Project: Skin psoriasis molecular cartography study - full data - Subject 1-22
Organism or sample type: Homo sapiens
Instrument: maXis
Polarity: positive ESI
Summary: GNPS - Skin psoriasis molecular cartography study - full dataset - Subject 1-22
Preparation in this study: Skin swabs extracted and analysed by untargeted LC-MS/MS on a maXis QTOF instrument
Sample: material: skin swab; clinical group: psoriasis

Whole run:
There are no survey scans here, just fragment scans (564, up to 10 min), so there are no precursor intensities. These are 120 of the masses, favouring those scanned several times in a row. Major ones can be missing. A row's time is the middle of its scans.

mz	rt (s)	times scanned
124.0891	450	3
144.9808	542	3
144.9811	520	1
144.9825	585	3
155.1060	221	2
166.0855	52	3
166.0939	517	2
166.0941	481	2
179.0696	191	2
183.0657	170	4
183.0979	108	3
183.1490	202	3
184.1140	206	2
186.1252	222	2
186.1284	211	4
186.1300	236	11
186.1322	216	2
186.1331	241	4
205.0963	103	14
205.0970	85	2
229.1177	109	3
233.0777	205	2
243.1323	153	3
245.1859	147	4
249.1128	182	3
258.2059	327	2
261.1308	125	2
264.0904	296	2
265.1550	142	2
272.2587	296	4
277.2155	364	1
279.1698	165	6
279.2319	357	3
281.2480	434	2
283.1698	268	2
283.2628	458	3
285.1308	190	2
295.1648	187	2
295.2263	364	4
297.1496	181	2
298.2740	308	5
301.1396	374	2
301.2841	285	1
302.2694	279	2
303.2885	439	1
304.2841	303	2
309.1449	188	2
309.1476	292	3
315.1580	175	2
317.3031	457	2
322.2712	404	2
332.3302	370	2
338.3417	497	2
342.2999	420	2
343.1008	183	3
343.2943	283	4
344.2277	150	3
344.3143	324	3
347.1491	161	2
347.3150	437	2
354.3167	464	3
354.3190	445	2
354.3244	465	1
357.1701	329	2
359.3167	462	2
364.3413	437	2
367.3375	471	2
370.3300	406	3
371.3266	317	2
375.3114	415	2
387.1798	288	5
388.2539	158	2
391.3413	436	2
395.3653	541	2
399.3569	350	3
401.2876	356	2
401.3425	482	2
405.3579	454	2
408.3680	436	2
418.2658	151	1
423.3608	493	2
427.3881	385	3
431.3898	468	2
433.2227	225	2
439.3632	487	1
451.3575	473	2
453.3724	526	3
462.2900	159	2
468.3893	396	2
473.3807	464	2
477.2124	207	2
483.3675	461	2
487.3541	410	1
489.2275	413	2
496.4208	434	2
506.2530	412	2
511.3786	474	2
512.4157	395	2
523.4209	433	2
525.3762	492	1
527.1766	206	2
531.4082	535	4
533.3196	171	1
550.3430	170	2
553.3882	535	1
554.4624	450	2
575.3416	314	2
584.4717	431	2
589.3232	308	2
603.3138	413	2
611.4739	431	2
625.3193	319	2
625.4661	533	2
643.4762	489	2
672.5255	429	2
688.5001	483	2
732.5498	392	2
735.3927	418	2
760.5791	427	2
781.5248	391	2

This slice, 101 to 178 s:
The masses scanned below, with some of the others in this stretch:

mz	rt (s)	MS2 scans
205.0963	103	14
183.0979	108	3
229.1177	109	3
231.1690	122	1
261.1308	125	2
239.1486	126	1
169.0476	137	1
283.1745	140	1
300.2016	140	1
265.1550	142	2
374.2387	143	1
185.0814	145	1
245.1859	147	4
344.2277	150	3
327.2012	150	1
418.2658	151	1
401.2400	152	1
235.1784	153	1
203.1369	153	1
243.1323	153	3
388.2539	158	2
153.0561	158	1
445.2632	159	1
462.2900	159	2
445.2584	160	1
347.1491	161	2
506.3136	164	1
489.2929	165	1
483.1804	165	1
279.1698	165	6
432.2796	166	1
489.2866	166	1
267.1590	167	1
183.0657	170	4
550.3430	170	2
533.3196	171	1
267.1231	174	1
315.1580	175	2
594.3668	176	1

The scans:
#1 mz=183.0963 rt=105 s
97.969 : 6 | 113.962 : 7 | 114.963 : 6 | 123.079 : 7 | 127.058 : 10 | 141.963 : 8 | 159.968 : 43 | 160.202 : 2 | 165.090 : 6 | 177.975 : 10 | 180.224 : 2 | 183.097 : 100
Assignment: Likely inorganic or metal-containing ion.

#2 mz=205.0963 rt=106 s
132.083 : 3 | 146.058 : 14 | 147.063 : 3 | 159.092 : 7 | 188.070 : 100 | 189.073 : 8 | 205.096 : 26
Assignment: Tentatively Tryptophan, NC(Cc1c[nH]c2ccccc12)C(=O)O (C11H12N2O2, [M+H]+). A better scan would help confirm this.
Possible structures for C11H12N2O2 [M+H]+ (probability):
Tryptophan, NC(Cc1c[nH]c2ccccc12)C(=O)O 0.70
not listed 0.30
Annotated peaks:
205.096 precursor
188.070 C11H10NO2+ (loss of NH3)
159.092 C10H11N2+ (loss of CH2O2)

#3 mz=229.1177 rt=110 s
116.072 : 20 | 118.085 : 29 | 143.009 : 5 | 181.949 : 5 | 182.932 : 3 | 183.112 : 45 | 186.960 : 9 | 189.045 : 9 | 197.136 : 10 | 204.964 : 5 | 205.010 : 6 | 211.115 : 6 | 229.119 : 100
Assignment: Tentatively Pyroglutamylvaline, CC(C)C(NC(=O)C1CCC(=O)N1)C(=O)O or a related isomer (C10H16N2O4, [M+H]+).
Annotated peaks:
229.119 precursor
183.112 C9H15N2O2+ (loss of CH2O2)
143.009 C4H3N2O4+ (loss of C6H14)
118.085 C5H12NO2+ (loss of C5H5NO2)

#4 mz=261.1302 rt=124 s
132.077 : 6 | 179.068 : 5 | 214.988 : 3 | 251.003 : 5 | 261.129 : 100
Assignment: [M+Na]+ of C10H22O6, probably pentaethylene glycol, OCCOCCOCCOCCOCCO. Another ion of the same compound would help confirm this.

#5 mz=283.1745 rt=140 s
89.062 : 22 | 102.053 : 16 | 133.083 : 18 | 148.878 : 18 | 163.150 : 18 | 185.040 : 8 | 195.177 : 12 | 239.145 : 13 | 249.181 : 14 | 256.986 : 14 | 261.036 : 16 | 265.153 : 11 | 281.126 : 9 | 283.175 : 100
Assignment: Composition C12H27O7+; not identified further. A better scan would help confirm this. Much of the strong signal is not assigned to this ion.

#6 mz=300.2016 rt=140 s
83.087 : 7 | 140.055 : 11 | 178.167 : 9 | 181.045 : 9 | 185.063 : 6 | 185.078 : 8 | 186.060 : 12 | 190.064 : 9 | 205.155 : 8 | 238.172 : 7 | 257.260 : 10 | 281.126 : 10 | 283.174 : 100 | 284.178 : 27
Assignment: [M+NH4]+ of C12H26O7, probably Hexaethylene glycol, OCCOCCOCCOCCOCCOCCO. Likely class: Organooxygen compounds. A better scan would help confirm this.
Possible structures for C12H26O7 [M+NH4]+ (probability):
Hexaethylene glycol, OCCOCCOCCOCCOCCOCCO 0.89
not listed 0.11
Annotated peaks:
283.174 C12H27O7+ (loss of NH3)
186.060 C4H12NO7+ (loss of C8H18)

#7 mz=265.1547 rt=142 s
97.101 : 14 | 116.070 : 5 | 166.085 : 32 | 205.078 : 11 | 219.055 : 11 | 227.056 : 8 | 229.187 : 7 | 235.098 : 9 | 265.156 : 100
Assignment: Best ion formula, uncertain: C14H21N2O3+.
Annotated peaks:
265.156 precursor
166.085 C9H12NO2+ (loss of C5H9NO)
116.070 C5H10NO2+ (loss of C9H11NO)
97.101 C7H13+ (loss of C7H8N2O3)

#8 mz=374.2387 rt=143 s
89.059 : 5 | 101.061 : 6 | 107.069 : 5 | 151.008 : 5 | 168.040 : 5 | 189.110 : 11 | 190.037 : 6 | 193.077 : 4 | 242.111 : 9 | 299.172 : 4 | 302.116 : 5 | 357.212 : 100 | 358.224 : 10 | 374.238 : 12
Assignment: C15H36NO9+; most likely C15H32O9 as [M+NH4]+. No structure assigned. Likely class: Glycerolipids. A better scan would help confirm this.
Possible structures for C15H32O9 [M+NH4]+ (probability):
OCCOCCOCCOCCOCC(O)COCCOCCO (in silico) 0.05
1,3-bis[2-[2-(2-hydroxyethoxy)ethoxy]ethoxy]propan-2-ol, OCCOCCOCCOCC(O)COCCOCCOCCO 0.05
OCCOCCOCCOCCOCCOCC(O)COCCO (in silico) 0.03
not listed 0.87
Annotated peaks:
374.238 precursor
357.212 C15H33O9+ (loss of NH3)
89.059 C4H9O2+

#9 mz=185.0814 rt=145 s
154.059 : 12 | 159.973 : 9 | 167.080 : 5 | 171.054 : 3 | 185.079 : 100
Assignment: Composition C9H13O4+; not identified further. A better scan would help confirm this.

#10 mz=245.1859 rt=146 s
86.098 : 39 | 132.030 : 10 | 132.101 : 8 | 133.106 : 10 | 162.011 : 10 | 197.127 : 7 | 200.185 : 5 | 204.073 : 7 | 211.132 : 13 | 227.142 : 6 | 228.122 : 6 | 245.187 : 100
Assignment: C12H25N2O3+; most likely C12H24N2O3 as [M+H]+. No structure assigned.

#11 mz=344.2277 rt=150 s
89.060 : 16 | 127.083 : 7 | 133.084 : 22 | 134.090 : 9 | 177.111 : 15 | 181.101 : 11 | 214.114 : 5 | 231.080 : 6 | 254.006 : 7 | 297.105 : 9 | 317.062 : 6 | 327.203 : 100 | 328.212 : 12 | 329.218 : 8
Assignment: heptaethylene glycol, OCCOCCOCCOCCOCCOCCOCCO; C14H30O8, [M+NH4]+. No standard was run. A better scan would help confirm this.
Possible structures for C14H30O8 [M+NH4]+ (probability):
heptaethylene glycol, OCCOCCOCCOCCOCCOCCOCCO 0.90
not listed 0.10
Annotated peaks:
327.203 C14H31O8+ (loss of NH3)
177.111 C8H17O4+
89.060 C4H9O2+

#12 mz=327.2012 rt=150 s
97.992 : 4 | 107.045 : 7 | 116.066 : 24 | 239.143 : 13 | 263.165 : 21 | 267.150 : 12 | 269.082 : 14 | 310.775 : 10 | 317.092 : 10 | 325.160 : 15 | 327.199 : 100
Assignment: Appears at about the same time as scan 11, and together they fit one molecule, C14H30O8, as [M+NH4]+ there and [M+H]+ here. So this ion is probably C14H31O8+.

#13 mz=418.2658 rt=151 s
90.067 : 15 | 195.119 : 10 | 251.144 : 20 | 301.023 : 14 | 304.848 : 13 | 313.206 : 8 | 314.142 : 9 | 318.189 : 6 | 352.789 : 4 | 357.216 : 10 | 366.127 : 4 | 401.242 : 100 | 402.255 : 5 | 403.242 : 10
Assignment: Best ion formula, uncertain: C17H40NO10+. A better scan would help confirm this.

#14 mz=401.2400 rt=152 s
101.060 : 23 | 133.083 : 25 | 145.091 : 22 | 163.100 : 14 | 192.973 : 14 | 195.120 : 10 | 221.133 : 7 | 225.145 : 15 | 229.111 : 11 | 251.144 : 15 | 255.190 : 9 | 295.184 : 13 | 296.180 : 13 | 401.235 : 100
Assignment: Best ion formula, uncertain: C17H37O10+. A better scan would help confirm this.

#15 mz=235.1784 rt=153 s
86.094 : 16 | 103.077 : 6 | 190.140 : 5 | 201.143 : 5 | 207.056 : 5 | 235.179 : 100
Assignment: Best ion formula, uncertain: C14H23N2O+. A better scan would help confirm this.

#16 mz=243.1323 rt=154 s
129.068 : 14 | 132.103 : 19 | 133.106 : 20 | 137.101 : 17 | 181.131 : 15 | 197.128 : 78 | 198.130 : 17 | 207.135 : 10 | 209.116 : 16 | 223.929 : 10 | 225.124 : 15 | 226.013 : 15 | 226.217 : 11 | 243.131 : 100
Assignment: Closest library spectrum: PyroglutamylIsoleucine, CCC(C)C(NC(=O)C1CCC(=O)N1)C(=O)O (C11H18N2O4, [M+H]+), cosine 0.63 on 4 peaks; too weak to name it. Formula candidates: C11H19N2O4+, score 0.42. Mass differences fit CH2O2 to 197.128.

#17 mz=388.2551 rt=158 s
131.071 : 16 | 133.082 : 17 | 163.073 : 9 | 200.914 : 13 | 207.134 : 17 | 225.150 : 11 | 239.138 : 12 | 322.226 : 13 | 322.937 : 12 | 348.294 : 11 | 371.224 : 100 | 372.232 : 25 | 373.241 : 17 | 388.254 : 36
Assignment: Composition C16H38NO9+; not identified further. A better scan would help confirm this.

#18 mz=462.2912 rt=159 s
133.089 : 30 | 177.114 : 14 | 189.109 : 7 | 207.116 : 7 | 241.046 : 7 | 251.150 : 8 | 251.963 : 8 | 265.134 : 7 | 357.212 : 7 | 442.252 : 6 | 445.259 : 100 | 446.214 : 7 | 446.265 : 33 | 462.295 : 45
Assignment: Best ion formula, uncertain: C19H44NO11+. A better scan would help confirm this.

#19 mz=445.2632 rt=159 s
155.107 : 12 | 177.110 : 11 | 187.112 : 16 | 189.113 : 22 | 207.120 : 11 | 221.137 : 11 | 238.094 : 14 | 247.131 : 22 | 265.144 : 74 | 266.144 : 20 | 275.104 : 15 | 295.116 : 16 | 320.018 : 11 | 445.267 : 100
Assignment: Best ion formula, uncertain: C19H41O11+. Another ion of the same compound would help confirm this. Much of the strong signal is not assigned to this ion.

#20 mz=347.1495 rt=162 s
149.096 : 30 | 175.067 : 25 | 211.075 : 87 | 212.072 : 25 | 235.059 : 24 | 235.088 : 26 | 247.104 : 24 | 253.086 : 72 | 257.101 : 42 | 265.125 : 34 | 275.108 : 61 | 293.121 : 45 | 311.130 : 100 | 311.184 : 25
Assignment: C19H23O6+; most likely C19H22O6 as [M+H]+. No structure assigned.

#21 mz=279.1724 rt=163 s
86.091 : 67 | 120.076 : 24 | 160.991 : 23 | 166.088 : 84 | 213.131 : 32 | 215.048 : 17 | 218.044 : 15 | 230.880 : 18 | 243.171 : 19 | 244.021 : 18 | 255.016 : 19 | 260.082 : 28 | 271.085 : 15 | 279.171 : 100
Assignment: Composition C15H23N2O3+; not identified further. A better scan would help confirm this. Much of the strong signal is not assigned to this ion.

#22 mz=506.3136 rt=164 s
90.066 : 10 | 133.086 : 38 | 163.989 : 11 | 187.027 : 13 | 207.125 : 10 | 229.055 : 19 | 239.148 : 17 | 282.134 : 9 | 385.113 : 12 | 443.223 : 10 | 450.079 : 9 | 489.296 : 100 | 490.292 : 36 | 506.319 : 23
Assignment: Composition C21H48NO12+; not identified further. A better scan would help confirm this. Much of the strong signal is not assigned to this ion.

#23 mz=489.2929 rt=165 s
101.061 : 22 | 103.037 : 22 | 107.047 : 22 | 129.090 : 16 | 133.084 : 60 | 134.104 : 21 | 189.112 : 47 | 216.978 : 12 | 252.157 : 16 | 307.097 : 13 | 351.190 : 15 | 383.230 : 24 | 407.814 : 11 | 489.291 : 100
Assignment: Best ion formula, uncertain: C21H45O12+. A better scan would help confirm this.

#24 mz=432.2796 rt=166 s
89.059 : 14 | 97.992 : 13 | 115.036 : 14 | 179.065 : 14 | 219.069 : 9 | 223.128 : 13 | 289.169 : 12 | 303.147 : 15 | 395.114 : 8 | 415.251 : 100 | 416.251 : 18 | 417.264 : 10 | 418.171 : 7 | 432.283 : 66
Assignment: [M+NH4]+ of C18H38O10, probably Nonaethylene glycol, OCCOCCOCCOCCOCCOCCOCCOCCOCCO. A better scan would help confirm this.
Possible structures for C18H38O10 [M+NH4]+ (probability):
Nonaethylene glycol, OCCOCCOCCOCCOCCOCCOCCOCCOCCO 0.80
not listed 0.20
Annotated peaks:
432.283 precursor
416.251 C17H38NO10+ (loss of CH4)
415.251 C18H39O10+ (loss of NH3)
89.059 C4H9O2+

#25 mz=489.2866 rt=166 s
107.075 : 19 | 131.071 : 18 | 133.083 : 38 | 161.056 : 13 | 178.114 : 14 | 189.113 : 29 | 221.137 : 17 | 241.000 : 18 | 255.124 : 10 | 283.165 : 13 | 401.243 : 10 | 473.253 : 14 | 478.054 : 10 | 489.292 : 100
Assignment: Best ion formula, uncertain: C21H45O12+. A better scan would help confirm this.

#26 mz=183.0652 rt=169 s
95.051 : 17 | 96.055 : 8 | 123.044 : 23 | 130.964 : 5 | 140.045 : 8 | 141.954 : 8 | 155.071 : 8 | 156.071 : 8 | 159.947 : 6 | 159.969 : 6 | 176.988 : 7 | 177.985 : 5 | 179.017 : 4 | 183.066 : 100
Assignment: Tentatively Syringaldehyde, COc1cc(C=O)cc(OC)c1O or a related isomer (C9H10O4, [M+H]+).

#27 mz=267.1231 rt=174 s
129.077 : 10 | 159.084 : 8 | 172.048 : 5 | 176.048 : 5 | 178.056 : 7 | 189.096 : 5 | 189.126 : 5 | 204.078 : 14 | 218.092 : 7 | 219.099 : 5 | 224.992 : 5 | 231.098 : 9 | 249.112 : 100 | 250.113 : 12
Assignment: Best ion formula, uncertain: C14H19O5+. A better scan would help confirm this.
Annotated peaks:
249.112 C14H17O4+ (loss of H2O)
204.078 C12H12O3+•
189.126 C13H17O+ (loss of CH2O4)

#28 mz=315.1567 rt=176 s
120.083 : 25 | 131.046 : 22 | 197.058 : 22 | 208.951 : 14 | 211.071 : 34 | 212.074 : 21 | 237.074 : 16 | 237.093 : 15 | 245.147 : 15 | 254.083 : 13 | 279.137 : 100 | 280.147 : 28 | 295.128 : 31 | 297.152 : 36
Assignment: Composition C19H23O4+; not identified further. A better scan would help confirm this. Much of the strong signal is not assigned to this ion.

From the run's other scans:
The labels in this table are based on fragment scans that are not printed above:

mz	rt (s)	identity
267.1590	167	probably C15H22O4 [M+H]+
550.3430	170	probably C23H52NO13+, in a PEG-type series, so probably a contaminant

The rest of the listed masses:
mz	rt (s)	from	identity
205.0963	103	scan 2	tentatively Tryptophan, C11H12N2O2 [M+H]+
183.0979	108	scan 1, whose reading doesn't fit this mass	unassigned
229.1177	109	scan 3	tentatively Pyroglutamylvaline or an isomer, C10H16N2O4 [M+H]+
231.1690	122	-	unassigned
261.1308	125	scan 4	likely pentaethylene glycol, C10H22O6 [M+Na]+, usually a lab contaminant
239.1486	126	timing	probably [M+H]+ of the molecule that gives 261.1308 (likely pentaethylene glycol), usually a lab contaminant
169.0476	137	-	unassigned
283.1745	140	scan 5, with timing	probably [M+H]+ of the molecule that gives 300.2016 (likely Hexaethylene glycol), usually a lab contaminant
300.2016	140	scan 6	likely Hexaethylene glycol, C12H26O7 [M+NH4]+, usually a lab contaminant
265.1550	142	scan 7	tentatively C14H21N2O3+
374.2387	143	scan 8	probably C15H32O9 [M+NH4]+, in a PEG-type series, so probably a contaminant
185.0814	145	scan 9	probably C9H13O4+
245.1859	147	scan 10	probably C12H24N2O3 [M+H]+
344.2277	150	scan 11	likely heptaethylene glycol, C14H30O8 [M+NH4]+, usually a lab contaminant
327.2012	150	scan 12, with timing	probably [M+H]+ of the molecule that gives 344.2277 (likely heptaethylene glycol), usually a lab contaminant
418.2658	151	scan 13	tentatively C17H40NO10+, in a PEG-type series, so probably a contaminant
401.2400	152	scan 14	tentatively C17H37O10+
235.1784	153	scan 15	tentatively C14H23N2O+
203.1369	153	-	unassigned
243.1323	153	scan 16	unassigned
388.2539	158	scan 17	probably C16H38NO9+
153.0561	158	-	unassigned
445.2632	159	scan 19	tentatively C19H41O11+ (the spectrum may be mixed)
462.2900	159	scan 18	tentatively C19H44NO11+, in a PEG-type series, so probably a contaminant
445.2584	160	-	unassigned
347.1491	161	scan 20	probably C19H22O6 [M+H]+
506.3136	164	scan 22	probably C21H48NO12+ (the spectrum may be mixed), in a PEG-type series, so probably a contaminant
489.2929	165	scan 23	tentatively C21H45O12+
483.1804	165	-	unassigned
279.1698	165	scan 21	probably C15H23N2O3+ (the spectrum may be mixed)
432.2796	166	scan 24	likely Nonaethylene glycol, C18H38O10 [M+NH4]+, usually a lab contaminant
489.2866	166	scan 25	tentatively C21H45O12+
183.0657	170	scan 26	tentatively Syringaldehyde or an isomer, C9H10O4 [M+H]+
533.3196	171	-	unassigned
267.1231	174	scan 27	tentatively C14H19O5+
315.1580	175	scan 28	probably C19H23O4+ (the spectrum may be mixed)
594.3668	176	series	probably a PEG-type polymer or detergent, one of a series with steps of C2H4O

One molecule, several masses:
- At 125 s, 2 masses probably come from one molecule, likely pentaethylene glycol (C10H22O6), usually a lab contaminant: 261.1308 [M+Na]+ and 239.1486 [M+H]+.
- At 140 s, 2 masses probably come from one molecule, likely Hexaethylene glycol (C12H26O7), usually a lab contaminant: 300.2016 [M+NH4]+ and 283.1745 [M+H]+.
- At 150 s, 2 masses probably come from one molecule, likely heptaethylene glycol (C14H30O8), usually a lab contaminant: 344.2277 [M+NH4]+ and 327.2012 [M+H]+.